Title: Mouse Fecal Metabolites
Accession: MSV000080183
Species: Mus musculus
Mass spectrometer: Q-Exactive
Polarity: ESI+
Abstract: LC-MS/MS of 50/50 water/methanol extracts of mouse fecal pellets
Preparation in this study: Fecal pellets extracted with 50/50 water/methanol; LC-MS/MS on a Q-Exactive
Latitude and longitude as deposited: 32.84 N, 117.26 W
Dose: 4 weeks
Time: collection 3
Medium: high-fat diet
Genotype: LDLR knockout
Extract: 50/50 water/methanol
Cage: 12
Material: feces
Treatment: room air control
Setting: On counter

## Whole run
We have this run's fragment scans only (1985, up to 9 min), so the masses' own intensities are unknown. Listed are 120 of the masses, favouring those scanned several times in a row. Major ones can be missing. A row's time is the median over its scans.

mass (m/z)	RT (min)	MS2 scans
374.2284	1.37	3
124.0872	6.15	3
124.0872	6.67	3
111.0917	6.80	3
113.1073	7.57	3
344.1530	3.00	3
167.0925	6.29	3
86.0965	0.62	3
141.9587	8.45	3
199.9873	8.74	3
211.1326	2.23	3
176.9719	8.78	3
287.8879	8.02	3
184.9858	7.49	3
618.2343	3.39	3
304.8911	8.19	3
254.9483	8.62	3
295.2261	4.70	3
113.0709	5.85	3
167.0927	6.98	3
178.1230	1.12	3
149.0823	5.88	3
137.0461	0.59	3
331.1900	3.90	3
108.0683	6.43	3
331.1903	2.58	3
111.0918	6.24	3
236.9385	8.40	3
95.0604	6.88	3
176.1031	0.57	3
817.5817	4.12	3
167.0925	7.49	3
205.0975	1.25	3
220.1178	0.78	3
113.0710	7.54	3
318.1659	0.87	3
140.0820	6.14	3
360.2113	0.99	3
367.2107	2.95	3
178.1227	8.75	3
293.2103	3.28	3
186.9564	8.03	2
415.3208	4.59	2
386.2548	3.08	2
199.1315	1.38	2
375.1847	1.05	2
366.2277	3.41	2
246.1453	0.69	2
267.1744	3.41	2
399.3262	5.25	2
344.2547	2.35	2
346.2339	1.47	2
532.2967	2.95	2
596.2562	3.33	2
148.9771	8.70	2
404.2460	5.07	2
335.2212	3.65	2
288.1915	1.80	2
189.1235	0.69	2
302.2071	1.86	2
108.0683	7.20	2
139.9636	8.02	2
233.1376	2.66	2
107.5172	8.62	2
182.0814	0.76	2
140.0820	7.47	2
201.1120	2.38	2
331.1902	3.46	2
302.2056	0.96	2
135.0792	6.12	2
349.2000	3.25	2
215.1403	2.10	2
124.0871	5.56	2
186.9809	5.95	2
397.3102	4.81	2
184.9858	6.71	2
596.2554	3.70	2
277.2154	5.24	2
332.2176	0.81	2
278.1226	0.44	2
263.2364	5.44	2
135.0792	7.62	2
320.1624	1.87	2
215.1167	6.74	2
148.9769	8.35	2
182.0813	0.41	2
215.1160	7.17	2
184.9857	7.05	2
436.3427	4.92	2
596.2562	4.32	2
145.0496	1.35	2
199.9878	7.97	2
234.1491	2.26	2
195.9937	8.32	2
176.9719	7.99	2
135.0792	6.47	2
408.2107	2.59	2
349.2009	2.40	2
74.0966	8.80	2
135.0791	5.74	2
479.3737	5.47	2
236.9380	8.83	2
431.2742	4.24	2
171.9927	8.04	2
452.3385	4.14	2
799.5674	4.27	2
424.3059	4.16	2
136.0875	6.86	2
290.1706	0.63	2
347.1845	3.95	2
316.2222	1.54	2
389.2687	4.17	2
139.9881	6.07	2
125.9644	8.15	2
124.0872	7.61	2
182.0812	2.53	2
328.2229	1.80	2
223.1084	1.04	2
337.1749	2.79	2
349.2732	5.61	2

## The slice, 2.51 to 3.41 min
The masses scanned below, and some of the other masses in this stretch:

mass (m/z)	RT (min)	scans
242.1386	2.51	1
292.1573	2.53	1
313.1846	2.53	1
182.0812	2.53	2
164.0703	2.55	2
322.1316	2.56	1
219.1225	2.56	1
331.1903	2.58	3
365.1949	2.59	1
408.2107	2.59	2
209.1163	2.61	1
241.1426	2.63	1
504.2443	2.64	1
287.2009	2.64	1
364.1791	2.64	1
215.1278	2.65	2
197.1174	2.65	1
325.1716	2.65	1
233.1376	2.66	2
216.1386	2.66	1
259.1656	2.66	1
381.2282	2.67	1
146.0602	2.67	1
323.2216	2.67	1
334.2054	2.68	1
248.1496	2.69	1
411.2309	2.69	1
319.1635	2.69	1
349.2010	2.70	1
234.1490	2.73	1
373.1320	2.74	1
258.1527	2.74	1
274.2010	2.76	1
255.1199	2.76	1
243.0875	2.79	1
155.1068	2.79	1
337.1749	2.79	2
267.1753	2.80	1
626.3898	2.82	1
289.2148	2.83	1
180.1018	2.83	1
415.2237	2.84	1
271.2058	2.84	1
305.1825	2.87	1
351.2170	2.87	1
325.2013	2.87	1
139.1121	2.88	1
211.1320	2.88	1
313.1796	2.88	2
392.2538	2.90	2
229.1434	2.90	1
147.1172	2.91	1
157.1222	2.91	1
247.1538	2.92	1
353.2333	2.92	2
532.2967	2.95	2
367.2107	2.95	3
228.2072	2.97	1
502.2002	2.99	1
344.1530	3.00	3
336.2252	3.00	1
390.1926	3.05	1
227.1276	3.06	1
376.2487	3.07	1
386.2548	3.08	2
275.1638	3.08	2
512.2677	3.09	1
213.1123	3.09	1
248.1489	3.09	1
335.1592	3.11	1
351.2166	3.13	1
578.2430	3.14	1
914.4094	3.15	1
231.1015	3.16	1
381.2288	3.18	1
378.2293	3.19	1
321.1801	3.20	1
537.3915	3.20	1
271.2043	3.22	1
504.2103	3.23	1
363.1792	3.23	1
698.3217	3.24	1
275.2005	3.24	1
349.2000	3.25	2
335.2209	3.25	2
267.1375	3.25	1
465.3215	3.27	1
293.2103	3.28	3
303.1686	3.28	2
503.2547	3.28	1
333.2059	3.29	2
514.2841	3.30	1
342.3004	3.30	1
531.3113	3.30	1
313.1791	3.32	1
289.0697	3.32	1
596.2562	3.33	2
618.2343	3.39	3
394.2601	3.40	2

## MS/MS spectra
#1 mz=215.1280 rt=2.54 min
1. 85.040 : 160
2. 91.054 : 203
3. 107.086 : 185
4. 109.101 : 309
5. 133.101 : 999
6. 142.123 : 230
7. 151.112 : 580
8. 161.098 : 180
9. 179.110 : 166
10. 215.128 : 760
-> Ion C11H19O4+, likely [M+H]+ of C11H18O4; structure open. Estimated probability 0.98.
Peak formulas, by exact mass:
- 91.054: C7H7+
- 107.086: C8H11+
- 109.101: C8H13+
- 133.101: C10H13+
- 151.112: C10H15O+ (loss of CH2O2 + H2O)
- 215.128: precursor

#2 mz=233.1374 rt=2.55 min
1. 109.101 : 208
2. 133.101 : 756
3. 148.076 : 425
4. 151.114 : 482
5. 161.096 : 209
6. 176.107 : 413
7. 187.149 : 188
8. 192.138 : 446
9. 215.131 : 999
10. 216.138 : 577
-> Tentative composition C11H21O5+. Much of the strong signal is not assigned to this ion.

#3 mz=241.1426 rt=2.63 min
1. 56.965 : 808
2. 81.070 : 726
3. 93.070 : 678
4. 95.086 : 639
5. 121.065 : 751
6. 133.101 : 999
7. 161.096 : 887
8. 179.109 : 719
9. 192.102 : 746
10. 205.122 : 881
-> Ion formula C13H21O4+; adduct and structure open. Estimated probability 0.99.
Peak formulas, by exact mass:
- 81.070: C6H9+
- 93.070: C7H9+
- 95.086: C7H11+
- 121.065: C8H9O+
- 133.101: C10H13+
- 161.096: C11H13O+
- 205.122: C13H17O2+ (loss of 2 H2O)

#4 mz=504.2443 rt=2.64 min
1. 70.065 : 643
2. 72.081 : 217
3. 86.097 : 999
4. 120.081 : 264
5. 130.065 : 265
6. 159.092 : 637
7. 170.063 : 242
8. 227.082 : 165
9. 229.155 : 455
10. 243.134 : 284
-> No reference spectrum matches. No confident formula. Small ions: 159.092 C10H11N2+, 130.065 C9H8N+, 120.081 C8H10N+, 86.097 C5H12N+, 72.081 C4H10N+, 70.065 C4H8N+. Commonly read as 159.092 (tryptophan immonium), 130.065 (indole methylene), 120.081 (phenylalanine immonium), though other structures fit.

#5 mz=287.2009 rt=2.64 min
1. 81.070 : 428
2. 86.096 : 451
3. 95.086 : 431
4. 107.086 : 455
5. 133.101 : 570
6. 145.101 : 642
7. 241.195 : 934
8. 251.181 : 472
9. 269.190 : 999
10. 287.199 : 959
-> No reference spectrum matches. No confident formula. Losses from the precursor: H2O to 269.190, 2 H2O to 251.181, CH2O2 to 241.195. Small ions: 145.101 C11H13+, 133.101 C10H13+, 107.086 C8H11+, 95.086 C7H11+, 86.096 C5H12N+, 81.070 C6H9+. Commonly read as 86.096 (leucine or isoleucine immonium), though other structures fit.

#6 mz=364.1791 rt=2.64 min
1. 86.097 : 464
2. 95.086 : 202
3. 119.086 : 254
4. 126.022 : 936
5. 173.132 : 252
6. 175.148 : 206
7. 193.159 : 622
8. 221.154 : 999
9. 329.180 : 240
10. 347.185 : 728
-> A weak lead: FA 14:2;O2 amide of taurine, C16H29NO6S, [M+H]+. A better scan would help confirm this. Estimated probability 0.51.
Peak formulas, by exact mass:
- 86.097: C5H12N+
- 95.086: C7H11+
- 119.086: C9H11+
- 126.022: C2H8NO3S+
- 173.132: C13H17+
- 175.148: C13H19+
- 193.159: C13H21O+
- 221.154: C14H21O2+

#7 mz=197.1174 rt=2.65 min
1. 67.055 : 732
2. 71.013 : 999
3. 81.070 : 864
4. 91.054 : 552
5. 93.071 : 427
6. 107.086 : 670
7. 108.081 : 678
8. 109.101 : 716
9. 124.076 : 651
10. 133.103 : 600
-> Appears at about the same time as scan 1, and together they fit one molecule, C11H18O4, as [M+H]+ there and [M+H-H2O]+ here. So this ion is probably C11H17O3+.
Peak formulas, by exact mass:
- 67.055: C5H7+
- 71.013: C3H3O2+
- 81.070: C6H9+
- 91.054: C7H7+
- 93.071: C7H9+
- 107.086: C8H11+ (loss of C3H6O3)
- 109.101: C8H13+ (loss of C3H4O3)

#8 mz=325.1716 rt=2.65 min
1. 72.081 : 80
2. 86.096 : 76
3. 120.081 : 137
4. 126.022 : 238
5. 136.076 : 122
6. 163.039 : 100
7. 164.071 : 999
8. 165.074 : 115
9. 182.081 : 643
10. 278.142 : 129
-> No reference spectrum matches. No confident formula. Small ions: 120.081 C8H10N+, 86.096 C5H12N+, 72.081 C4H10N+.

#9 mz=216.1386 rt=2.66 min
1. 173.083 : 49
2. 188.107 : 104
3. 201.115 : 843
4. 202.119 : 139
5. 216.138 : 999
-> Ion C14H18NO+, likely [M+H]+ of C14H17NO; structure open. Estimated probability 0.89.
Peak formulas, by exact mass:
- 188.107: C12H14NO+ (loss of C2H4)
- 201.115: C13H15NO+•
- 216.138: precursor
Chance of each structure for C14H17NO [M+H]+:
- 6-methoxy-4a-methyl-1,2,3,4-tetrahydrocarbazole, COc1ccc2c(c1)C1(C)CCCCC1=N2 (0.06)
- 7-methoxy-9-methyl-1,2,3,4-tetrahydrocarbazole, COc1ccc2c3c(n(C)c2c1)CCCC3 (0.05)
- 8-methoxy-5-methyl-2,3,4,9-tetrahydro-1H-carbazole, COc1ccc(C)c2c3c([nH]c12)CCCC3 (0.05)
- COc1cc2c3c(c1)c(C)c(C)n3CCC2 (0.04)
- 8-methoxy-9-methyl-1,2,3,4-tetrahydrocarbazole, COc1cccc2c3c(n(C)c12)CCCC3 (0.04)
- something else (0.76)

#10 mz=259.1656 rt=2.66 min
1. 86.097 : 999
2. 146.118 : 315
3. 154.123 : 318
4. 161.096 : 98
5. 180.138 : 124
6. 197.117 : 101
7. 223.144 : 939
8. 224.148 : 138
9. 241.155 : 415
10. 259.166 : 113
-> Tentative composition C12H23N2O4+. Estimated probability 0.69.
Peak formulas, by exact mass:
- 86.097: C5H12N+
- 146.118: C7H16NO2+
- 154.123: C9H16NO+
- 161.096: C11H13O+
- 180.138: C11H18NO+ (loss of CH5NO3)
- 197.117: C11H17O3+ (loss of CH6N2O)
- 223.144: C12H19N2O2+ (loss of 2 H2O)
- 241.155: C12H21N2O3+ (loss of H2O)
- 259.166: precursor

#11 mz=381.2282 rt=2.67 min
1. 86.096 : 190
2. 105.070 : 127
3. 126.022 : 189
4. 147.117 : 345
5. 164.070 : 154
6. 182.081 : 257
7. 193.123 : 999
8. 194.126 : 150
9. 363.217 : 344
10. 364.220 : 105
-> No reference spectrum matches. No confident formula. Losses from the precursor: H2O to 363.217. Small ions: 147.117 C11H15+, 105.070 C8H9+, 86.096 C5H12N+. Commonly read as 86.096 (leucine or isoleucine immonium), though other structures fit.

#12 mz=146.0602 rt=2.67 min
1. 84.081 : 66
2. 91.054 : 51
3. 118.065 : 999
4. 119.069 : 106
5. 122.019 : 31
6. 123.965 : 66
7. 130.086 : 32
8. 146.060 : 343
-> Ion formula C9H8NO+; adduct and structure open. A better scan would help confirm this. Estimated probability 0.92.
Peak formulas, by exact mass:
- 91.054: C7H7+ (loss of C2HNO)
- 118.065: C8H8N+ (loss of CO)
- 146.060: precursor

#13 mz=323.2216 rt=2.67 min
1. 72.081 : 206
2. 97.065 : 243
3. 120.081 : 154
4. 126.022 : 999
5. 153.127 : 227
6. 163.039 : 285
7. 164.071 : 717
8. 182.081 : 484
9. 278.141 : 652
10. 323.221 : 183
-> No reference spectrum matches. No confident formula. Small ions: 120.081 C8H10N+, 72.081 C4H10N+. Commonly read as 120.081 (phenylalanine immonium), though other structures fit.

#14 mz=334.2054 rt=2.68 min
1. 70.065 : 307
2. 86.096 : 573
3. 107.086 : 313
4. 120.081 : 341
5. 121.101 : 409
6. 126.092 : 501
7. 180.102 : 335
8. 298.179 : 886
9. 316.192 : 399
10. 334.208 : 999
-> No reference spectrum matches. No confident formula. Small ions: 121.101 C9H13+, 120.081 C8H10N+, 107.086 C8H11+, 86.096 C5H12N+, 70.065 C4H8N+. Commonly read as 120.081 (phenylalanine immonium), 86.096 (leucine or isoleucine immonium), 70.065 (proline immonium), though other structures fit.

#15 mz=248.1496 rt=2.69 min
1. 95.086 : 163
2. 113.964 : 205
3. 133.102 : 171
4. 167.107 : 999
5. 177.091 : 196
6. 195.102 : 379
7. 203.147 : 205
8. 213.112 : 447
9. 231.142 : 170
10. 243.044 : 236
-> Ion C11H22NO5+, likely [M+NH4]+ of C11H18O5; structure open. Estimated probability 0.97.
Peak formulas, by exact mass:
- 95.086: C7H11+
- 133.102: C10H13+
- 167.107: C10H15O2+
- 177.091: C11H13O2+
- 195.102: C11H15O3+ (loss of 2 H2O + NH3)
- 213.112: C11H17O4+ (loss of H2O + NH3)

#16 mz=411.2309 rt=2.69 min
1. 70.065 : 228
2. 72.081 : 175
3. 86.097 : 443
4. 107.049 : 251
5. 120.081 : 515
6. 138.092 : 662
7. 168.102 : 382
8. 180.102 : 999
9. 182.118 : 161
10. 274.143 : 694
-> Tentative composition C24H31N2O4+. A better scan would help confirm this. Estimated probability 0.70.
Peak formulas, by exact mass:
- 70.065: C4H8N+
- 72.081: C4H10N+
- 86.097: C5H12N+
- 107.049: C7H7O+
- 120.081: C8H10N+
- 138.092: C8H12NO+
- 168.102: C9H14NO2+
- 180.102: C10H14NO2+
- 182.118: C10H16NO2+
- 274.143: C16H20NO3+

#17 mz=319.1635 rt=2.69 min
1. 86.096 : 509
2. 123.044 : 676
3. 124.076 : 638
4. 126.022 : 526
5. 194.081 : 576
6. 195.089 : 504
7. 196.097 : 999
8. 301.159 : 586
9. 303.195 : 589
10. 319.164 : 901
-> Ion C17H23N2O4+, likely [M+H]+ of C17H22N2O4; structure open. A better scan would help confirm this. Estimated probability 0.78.
Peak formulas, by exact mass:
- 86.096: C5H12N+
- 123.044: C7H7O2+
- 124.076: C7H10NO+
- 194.081: C10H12NO3+
- 195.089: C10H13NO3+•
- 196.097: C10H14NO3+
- 319.164: precursor

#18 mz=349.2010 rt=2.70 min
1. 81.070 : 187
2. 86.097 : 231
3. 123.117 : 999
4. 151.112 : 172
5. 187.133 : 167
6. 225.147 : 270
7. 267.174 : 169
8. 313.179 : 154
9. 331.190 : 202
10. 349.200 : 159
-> The ion is best explained as C20H29O5+.
Peak formulas, by exact mass:
- 81.070: C6H9+
- 123.117: C9H15+
- 151.112: C10H15O+
- 187.133: C10H19O3+
- 225.147: C13H21O3+
- 267.174: C19H23O+
- 313.179: C20H25O3+ (loss of 2 H2O)
- 331.190: C20H27O4+ (loss of H2O)
- 349.200: precursor

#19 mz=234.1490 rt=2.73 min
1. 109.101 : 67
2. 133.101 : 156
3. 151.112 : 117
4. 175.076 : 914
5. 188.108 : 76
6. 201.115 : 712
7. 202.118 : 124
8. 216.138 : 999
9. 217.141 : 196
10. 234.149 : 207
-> Ion formula C14H20NO2+; adduct and structure open. Estimated probability 1.00.
Peak formulas, by exact mass:
- 109.101: C8H13+
- 133.101: C10H13+
- 151.112: C10H15O+ (loss of C4H5NO)
- 175.076: C11H11O2+ (loss of C3H9N)
- 188.108: C12H14NO+ (loss of C2H6O)
- 201.115: C13H15NO+•
- 216.138: C14H18NO+ (loss of H2O)
- 234.149: precursor

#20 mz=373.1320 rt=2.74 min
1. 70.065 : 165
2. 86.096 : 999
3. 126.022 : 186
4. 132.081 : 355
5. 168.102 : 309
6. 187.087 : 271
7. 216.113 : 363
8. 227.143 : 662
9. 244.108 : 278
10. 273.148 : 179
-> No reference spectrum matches. Formula candidates: C18H21N4O3S+ 0.27. Small ions: 132.081 C9H10N+, 86.096 C5H12N+, 70.065 C4H8N+. Commonly read as 86.096 (leucine or isoleucine immonium), 70.065 (proline immonium), though other structures fit.

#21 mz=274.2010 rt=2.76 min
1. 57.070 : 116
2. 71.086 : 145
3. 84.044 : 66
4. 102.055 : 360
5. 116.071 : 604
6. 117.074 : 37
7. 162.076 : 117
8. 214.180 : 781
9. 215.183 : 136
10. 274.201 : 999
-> Ion C14H28NO4+, likely [M+H]+ of C14H27NO4; structure open. Estimated probability 0.89. Likely class: Carboxylic acids and derivatives.
Peak formulas, by exact mass:
- 57.070: C4H9+
- 71.086: C5H11+
- 84.044: C4H6NO+
- 102.055: C4H8NO2+
- 116.071: C5H10NO2+
- 162.076: C6H12NO4+
- 214.180: C12H24NO2+ (loss of C2H4O2)
- 274.201: precursor

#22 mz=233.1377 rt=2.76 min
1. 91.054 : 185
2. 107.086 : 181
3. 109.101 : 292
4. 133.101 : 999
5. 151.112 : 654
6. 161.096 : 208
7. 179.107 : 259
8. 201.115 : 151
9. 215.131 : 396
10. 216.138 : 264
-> Ion C11H21O5+, likely [M+H]+ of C11H20O5; structure open. Estimated probability 0.97.
Peak formulas, by exact mass:
- 91.054: C7H7+
- 107.086: C8H11+
- 109.101: C8H13+
- 133.101: C10H13+
- 151.112: C10H15O+
- 161.096: C11H13O+
- 179.107: C11H15O2+ (loss of 3 H2O)
Chance of each structure for C11H20O5 [M+H]+:
- 3-hydroxyundecanedioic acid, O=C(O)CCCCCCCC(O)CC(=O)O (0.45)
- something else (0.55)

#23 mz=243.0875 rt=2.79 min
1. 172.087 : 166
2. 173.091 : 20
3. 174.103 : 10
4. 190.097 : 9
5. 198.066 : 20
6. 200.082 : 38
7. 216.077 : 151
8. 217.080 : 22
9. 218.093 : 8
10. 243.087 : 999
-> [M+H]+, C12H10N4O2, Cc1cc2nc3[nH]c(=O)[nH]c(=O)c3nc2cc1C, lumichrome [level 2].
Peak formulas, by exact mass:
- 172.087: C10H10N3+ (loss of C2HNO2)
- 198.066: C11H8N3O+ (loss of CH3NO)
- 200.082: C11H10N3O+ (loss of HNCO)
- 216.077: C11H10N3O2+ (loss of HCN)
- 243.087: precursor

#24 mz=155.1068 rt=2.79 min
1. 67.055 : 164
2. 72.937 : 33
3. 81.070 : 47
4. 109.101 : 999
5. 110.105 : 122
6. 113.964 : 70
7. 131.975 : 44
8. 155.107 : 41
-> Ion C9H15O2+, likely [M+H]+ of C9H14O2; structure open. Estimated probability 0.91.
Peak formulas, by exact mass:
- 67.055: C5H7+ (loss of C4H8O2)
- 81.070: C6H9+ (loss of C3H6O2)
- 109.101: C8H13+ (loss of CH2O2)
- 155.107: precursor

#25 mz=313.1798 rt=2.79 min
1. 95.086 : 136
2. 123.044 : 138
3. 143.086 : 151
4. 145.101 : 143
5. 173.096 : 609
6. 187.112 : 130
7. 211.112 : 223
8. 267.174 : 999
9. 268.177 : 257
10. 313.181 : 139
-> Ion formula C20H25O3+; adduct and structure open. Estimated probability 1.00.
Peak formulas, by exact mass:
- 95.086: C7H11+
- 123.044: C7H7O2+
- 143.086: C11H11+
- 145.101: C11H13+
- 173.096: C12H13O+
- 187.112: C13H15O+
- 211.112: C15H15O+
- 267.174: C19H23O+ (loss of CH2O2)
- 313.181: precursor

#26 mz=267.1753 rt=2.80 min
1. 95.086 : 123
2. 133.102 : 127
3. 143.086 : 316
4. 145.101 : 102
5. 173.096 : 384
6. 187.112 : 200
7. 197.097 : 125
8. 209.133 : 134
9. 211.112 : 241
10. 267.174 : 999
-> Ion formula C19H23O+; adduct and structure open. Estimated probability 0.99.
Peak formulas, by exact mass:
- 95.086: C7H11+
- 133.102: C10H13+
- 143.086: C11H11+
- 145.101: C11H13+
- 173.096: C12H13O+ (loss of C7H10)
- 187.112: C13H15O+ (loss of C6H8)
- 197.097: C14H13O+ (loss of C5H10)
- 209.133: C16H17+ (loss of C3H6O)
- 211.112: C15H15O+ (loss of C4H8)
- 267.174: precursor

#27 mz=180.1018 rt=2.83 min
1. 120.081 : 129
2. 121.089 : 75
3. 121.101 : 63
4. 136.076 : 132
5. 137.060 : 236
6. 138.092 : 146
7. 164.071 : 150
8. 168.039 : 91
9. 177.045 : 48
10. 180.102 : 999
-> Ion formula C10H14NO2+; adduct and structure open. Possibly formed in the source. Estimated probability 0.99.
Peak formulas, by exact mass:
- 120.081: C8H10N+ (loss of C2H4O2)
- 121.089: C8H11N+•
- 121.101: C9H13+ (loss of CHNO2)
- 136.076: C8H10NO+ (loss of C2H4O)
- 137.060: C8H9O2+ (loss of C2H5N)
- 138.092: C8H12NO+ (loss of C2H2O)
- 164.071: C9H10NO2+ (loss of CH4)
- 180.102: precursor

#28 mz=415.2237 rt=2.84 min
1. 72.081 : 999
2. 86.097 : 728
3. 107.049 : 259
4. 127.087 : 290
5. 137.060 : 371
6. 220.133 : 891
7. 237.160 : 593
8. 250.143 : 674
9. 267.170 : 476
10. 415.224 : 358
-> Ion C23H31N2O5+, likely [M+H]+ of C23H30N2O5; structure open. Estimated probability 0.93.
Peak formulas, by exact mass:
- 72.081: C4H10N+
- 86.097: C5H12N+
- 107.049: C7H7O+
- 127.087: C6H11N2O+
- 137.060: C8H9O2+
- 220.133: C13H18NO2+
- 237.160: C13H21N2O2+
- 250.143: C14H20NO3+
- 267.170: C14H23N2O3+
- 415.224: precursor
Chance of each structure for C23H30N2O5 [M+H]+:
- COc1cc(CCC(=O)NCCCCNC(=O)CCc2ccc(O)cc2)ccc1O (in silico) (0.21)
- something else (0.79)

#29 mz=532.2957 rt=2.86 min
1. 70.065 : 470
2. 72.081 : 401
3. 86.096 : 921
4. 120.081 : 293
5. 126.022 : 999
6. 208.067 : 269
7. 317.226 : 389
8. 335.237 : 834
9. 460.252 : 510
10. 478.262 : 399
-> Ion C26H46NO8S+, likely [M+H]+ of C26H45NO8S; structure open. Estimated probability 0.90.
Peak formulas, by exact mass:
- 70.065: C4H8N+
- 72.081: C4H10N+
- 86.096: C5H12N+
- 120.081: C8H10N+
- 126.022: C2H8NO3S+
- 317.226: C24H29+
- 335.237: C24H31O+
- 460.252: C26H38NO4S+
- 478.262: C26H40NO5S+ (loss of 3 H2O)
Chance of each structure for C26H45NO8S [M+H]+:
- CC(CCC(=O)NCCS(=O)(=O)O)C1CCC2(O)C3C(O)CC4CC(O)CC(O)C4(C)C3CCC12C (0.04)
- CC(CCC(=O)NCCS(=O)(=O)O)C1CCC2C3C(O)C(O)C4CC(O)CCC4(C)C3CC(O)C12C (in silico) (0.03)
- CC(CCC(=O)NCCS(=O)(=O)O)C1C(O)CC2C3C(O)C(O)C4CC(O)CCC4(C)C3CCC21C (in silico) (0.03)
- something else (0.90)

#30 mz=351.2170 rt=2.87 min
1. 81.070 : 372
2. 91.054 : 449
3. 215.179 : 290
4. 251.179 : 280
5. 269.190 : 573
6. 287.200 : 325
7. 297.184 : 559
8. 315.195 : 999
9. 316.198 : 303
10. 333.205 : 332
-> Formula only (level 4): ion C20H31O5+; adduct uncertain.
Peak formulas, by exact mass:
- 81.070: C6H9+
- 91.054: C7H7+
- 215.179: C16H23+
- 251.179: C19H23+
- 269.190: C19H25O+
- 287.200: C19H27O2+ (loss of CH2O2 + H2O)
- 297.184: C20H25O2+ (loss of 3 H2O)
- 315.195: C20H27O3+ (loss of 2 H2O)
- 333.205: C20H29O4+ (loss of H2O)

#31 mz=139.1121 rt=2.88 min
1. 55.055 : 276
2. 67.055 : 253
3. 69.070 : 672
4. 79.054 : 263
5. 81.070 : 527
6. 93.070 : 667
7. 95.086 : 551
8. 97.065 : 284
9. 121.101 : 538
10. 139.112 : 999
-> Ion formula C9H15O+; adduct and structure open. Estimated probability 1.00.
Peak formulas, by exact mass:
- 55.055: C4H7+ (loss of C5H8O)
- 67.055: C5H7+ (loss of C4H8O)
- 69.070: C5H9+ (loss of C4H6O)
- 79.054: C6H7+ (loss of C3H8O)
- 81.070: C6H9+ (loss of C3H6O)
- 93.070: C7H9+ (loss of C2H6O)
- 95.086: C7H11+ (loss of C2H4O)
- 97.065: C6H9O+ (loss of C3H6)
- 121.101: C9H13+ (loss of H2O)
- 139.112: precursor

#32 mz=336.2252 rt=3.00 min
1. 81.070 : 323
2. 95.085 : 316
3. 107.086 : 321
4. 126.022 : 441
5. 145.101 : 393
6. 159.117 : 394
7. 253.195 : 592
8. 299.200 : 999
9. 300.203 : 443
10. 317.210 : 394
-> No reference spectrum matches. No confident formula. Small ions: 107.086 C8H11+, 95.085 C7H11+, 81.070 C6H9+.

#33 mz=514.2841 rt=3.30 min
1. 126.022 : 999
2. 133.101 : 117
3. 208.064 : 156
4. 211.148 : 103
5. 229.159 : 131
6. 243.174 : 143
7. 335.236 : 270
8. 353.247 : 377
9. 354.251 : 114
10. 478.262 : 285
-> [M+H]+ of C26H43NO7S; best candidate, uncertain: 7-oxo-taurodeoxycholate, CC(CCC(=O)NCCS(=O)(=O)O)C1CCC2C3C(=O)CC4CC(O)CCC4(C)C3CC(O)C12C. Estimated probability 0.50.
Peak formulas, by exact mass:
- 126.022: C2H8NO3S+
- 133.101: C10H13+
- 208.064: C7H14NO4S+
- 211.148: C16H19+
- 229.159: C16H21O+
- 243.174: C17H23O+
- 335.236: C24H31O+
- 353.247: C24H33O2+
- 478.262: C26H40NO5S+ (loss of 2 H2O)
Chance of each structure for C26H43NO7S [M+H]+:
- 7-oxo-taurodeoxycholate, CC(CCC(=O)NCCS(=O)(=O)O)C1CCC2C3C(=O)CC4CC(O)CCC4(C)C3CC(O)C12C (0.50)
- something else (0.50)

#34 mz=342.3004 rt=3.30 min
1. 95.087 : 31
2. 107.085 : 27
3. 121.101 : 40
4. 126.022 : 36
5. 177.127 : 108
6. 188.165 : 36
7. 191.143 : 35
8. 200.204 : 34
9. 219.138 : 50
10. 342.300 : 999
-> Tentative composition C20H40NO3+. Estimated probability 0.73.
Peak formulas, by exact mass:
- 95.087: C7H11+
- 107.085: C8H11+
- 121.101: C9H13+
- 177.127: C12H17O+
- 188.165: C10H22NO2+
- 342.300: precursor

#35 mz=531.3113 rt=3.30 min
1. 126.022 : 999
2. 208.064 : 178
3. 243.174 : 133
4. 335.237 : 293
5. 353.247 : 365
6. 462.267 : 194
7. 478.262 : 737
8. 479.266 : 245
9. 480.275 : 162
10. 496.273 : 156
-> Comes out with scan 33, and the two masses fit one molecule, C26H43NO7S, as [M+H]+ there and [M+NH4]+ here. So this ion is probably C26H47N2O7S+.
Peak formulas, by exact mass:
- 126.022: C2H8NO3S+
- 208.064: C7H14NO4S+
- 243.174: C17H23O+
- 478.262: C26H40NO5S+ (loss of 2 H2O + NH3)
- 496.273: C26H42NO6S+ (loss of H2O + NH3)
Chance of each structure for C26H43NO7S [M+NH4]+:
- CC(CCC(=O)NCCS(=O)(=O)O)C1CCC2C3C(=O)C(O)C4CC(O)CCC4(C)C3CCC12C (in silico) (0.14)
- something else (0.86)

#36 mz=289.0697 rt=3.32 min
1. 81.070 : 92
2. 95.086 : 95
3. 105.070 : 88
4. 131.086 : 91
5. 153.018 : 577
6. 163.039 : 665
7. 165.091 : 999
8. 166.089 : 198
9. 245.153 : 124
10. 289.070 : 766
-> Ion C15H13O6+, likely [M+H]+ of C15H12O6; structure open.

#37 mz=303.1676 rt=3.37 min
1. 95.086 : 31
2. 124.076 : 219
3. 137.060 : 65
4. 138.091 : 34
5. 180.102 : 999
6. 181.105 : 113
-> Tentative composition C17H23N2O3+. Estimated probability 0.53.
Peak formulas, by exact mass:
- 124.076: C7H10NO+
- 137.060: C8H9O2+
- 180.102: C10H14NO2+

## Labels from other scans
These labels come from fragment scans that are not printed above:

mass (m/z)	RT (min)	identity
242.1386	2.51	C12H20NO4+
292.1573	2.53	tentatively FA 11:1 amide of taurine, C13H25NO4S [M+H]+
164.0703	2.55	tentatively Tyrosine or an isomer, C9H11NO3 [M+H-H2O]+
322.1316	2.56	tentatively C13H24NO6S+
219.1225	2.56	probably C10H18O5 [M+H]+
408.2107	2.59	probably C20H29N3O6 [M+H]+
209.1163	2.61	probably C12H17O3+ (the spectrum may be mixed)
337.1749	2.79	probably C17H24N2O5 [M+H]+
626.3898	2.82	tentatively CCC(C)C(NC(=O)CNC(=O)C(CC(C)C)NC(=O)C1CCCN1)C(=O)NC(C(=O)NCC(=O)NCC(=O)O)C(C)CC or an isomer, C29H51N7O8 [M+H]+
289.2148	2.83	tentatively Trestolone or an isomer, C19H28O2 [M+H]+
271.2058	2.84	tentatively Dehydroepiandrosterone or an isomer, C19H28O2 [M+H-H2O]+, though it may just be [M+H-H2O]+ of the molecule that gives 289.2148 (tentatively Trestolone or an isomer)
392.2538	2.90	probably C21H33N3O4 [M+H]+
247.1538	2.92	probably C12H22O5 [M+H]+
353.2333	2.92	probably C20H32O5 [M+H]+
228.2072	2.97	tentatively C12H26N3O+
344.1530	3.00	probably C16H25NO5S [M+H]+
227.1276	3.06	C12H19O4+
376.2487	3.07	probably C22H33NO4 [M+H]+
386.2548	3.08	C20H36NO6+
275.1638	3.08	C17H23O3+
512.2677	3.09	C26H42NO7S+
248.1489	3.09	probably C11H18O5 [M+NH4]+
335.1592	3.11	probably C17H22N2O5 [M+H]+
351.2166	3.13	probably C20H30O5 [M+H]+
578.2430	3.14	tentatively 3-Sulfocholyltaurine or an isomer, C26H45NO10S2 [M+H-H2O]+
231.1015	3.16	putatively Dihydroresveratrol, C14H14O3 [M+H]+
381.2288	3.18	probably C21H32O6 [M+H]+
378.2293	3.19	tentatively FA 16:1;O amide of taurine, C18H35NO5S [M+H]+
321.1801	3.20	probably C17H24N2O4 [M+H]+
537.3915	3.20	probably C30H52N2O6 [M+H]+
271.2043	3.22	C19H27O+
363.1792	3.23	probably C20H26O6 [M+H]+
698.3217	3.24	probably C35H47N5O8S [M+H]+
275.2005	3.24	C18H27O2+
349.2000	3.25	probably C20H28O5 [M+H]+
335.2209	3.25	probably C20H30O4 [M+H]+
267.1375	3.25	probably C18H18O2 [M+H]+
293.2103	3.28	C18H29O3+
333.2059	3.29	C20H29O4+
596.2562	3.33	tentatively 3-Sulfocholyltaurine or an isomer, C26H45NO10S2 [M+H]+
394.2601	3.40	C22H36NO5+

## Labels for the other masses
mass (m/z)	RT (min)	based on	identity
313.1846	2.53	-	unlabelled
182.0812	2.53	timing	probably [M+H]+ of the molecule that gives 164.0703 (tentatively Tyrosine or an isomer)
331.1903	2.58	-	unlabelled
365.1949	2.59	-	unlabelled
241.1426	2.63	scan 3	C13H21O4+
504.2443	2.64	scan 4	unlabelled
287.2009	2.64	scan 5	unlabelled
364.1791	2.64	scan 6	tentatively FA 14:2;O2 amide of taurine, C16H29NO6S [M+H]+
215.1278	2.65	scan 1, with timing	probably [M+H-H2O]+ of the molecule that gives 233.1376 (C11H20O5)
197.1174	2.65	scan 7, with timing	probably [M+H-2H2O]+ of the molecule that gives 233.1376 (C11H20O5)
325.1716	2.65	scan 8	unlabelled
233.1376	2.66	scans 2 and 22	probably C11H20O5 [M+H]+
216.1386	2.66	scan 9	probably C14H17NO [M+H]+
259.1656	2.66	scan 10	tentatively C12H23N2O4+
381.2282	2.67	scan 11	unlabelled
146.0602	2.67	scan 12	probably C9H8NO+
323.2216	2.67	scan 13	unlabelled
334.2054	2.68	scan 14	unlabelled
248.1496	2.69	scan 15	probably C11H18O5 [M+NH4]+
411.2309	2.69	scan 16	tentatively C24H31N2O4+
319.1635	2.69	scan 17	probably C17H22N2O4 [M+H]+
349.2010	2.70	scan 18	C20H29O5+
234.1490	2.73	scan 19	C14H20NO2+
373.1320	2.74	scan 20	unlabelled
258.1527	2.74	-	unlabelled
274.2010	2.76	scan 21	probably C14H27NO4 [M+H]+
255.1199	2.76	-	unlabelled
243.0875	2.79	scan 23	putatively lumichrome, C12H10N4O2 [M+H]+
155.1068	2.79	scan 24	probably C9H14O2 [M+H]+
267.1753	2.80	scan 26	C19H23O+
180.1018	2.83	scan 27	C10H14NO2+
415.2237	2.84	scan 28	probably C23H30N2O5 [M+H]+
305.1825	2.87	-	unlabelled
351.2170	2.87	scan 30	C20H31O5+
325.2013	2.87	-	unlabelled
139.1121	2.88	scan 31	C9H15O+
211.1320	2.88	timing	probably [M+H-2H2O]+ of the molecule that gives 247.1538 (C12H22O5)
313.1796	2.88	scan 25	C20H25O3+
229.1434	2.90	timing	probably [M+H-H2O]+ of the molecule that gives 247.1538 (C12H22O5)
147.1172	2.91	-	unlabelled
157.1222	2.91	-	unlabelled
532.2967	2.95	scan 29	probably C26H45NO8S [M+H]+
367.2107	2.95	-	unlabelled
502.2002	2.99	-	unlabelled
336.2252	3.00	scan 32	unlabelled
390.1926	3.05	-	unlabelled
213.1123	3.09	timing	probably [M+H-H2O]+ of the molecule that gives 248.1489 (C11H18O5)
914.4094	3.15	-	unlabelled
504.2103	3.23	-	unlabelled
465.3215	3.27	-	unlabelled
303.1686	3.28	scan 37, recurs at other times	tentatively C17H23N2O3+ (perhaps background, or a peak's tail)
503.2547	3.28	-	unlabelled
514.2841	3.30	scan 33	tentatively 7-oxo-taurodeoxycholate, C26H43NO7S [M+H]+
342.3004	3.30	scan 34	tentatively C20H40NO3+
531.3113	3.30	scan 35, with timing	probably [M+NH4]+ of the molecule that gives 514.2841 (tentatively 7-oxo-taurodeoxycholate)
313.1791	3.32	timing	probably [M+H-2H2O]+ of the molecule that gives 349.2000 (C20H28O5)
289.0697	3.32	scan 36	probably C15H12O6 [M+H]+
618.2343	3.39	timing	probably [M+Na]+ of the molecule that gives 596.2562 (tentatively 3-Sulfocholyltaurine or an isomer)

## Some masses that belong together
- At 2.55 min, 2 masses probably come from one molecule, tentatively Tyrosine or an isomer (C9H11NO3): 164.0703 [M+H-H2O]+ and 182.0812 [M+H]+.
- At 2.66 min, 3 masses probably come from one molecule, C11H20O5: 233.1376 [M+H]+, 215.1278 [M+H-H2O]+ and 197.1174 [M+H-2H2O]+.
- At 2.92 min, 3 masses probably come from one molecule, C12H22O5: 247.1538 [M+H]+, 229.1434 [M+H-H2O]+ and 211.1320 [M+H-2H2O]+.
- At 3.09 min, 2 masses probably come from one molecule, C11H18O5: 248.1489 [M+NH4]+ and 213.1123 [M+H-H2O]+.
- At 3.25 min, 2 masses probably come from one molecule, C20H28O5: 349.2000 [M+H]+ and 313.1791 [M+H-2H2O]+.
- At 3.30 min, 2 masses probably come from one molecule, tentatively 7-oxo-taurodeoxycholate (C26H43NO7S): 514.2841 [M+H]+ and 531.3113 [M+NH4]+.
- At 3.33 min, 2 masses probably come from one molecule, tentatively 3-Sulfocholyltaurine or an isomer (C26H45NO10S2): 596.2562 [M+H]+ and 618.2343 [M+Na]+.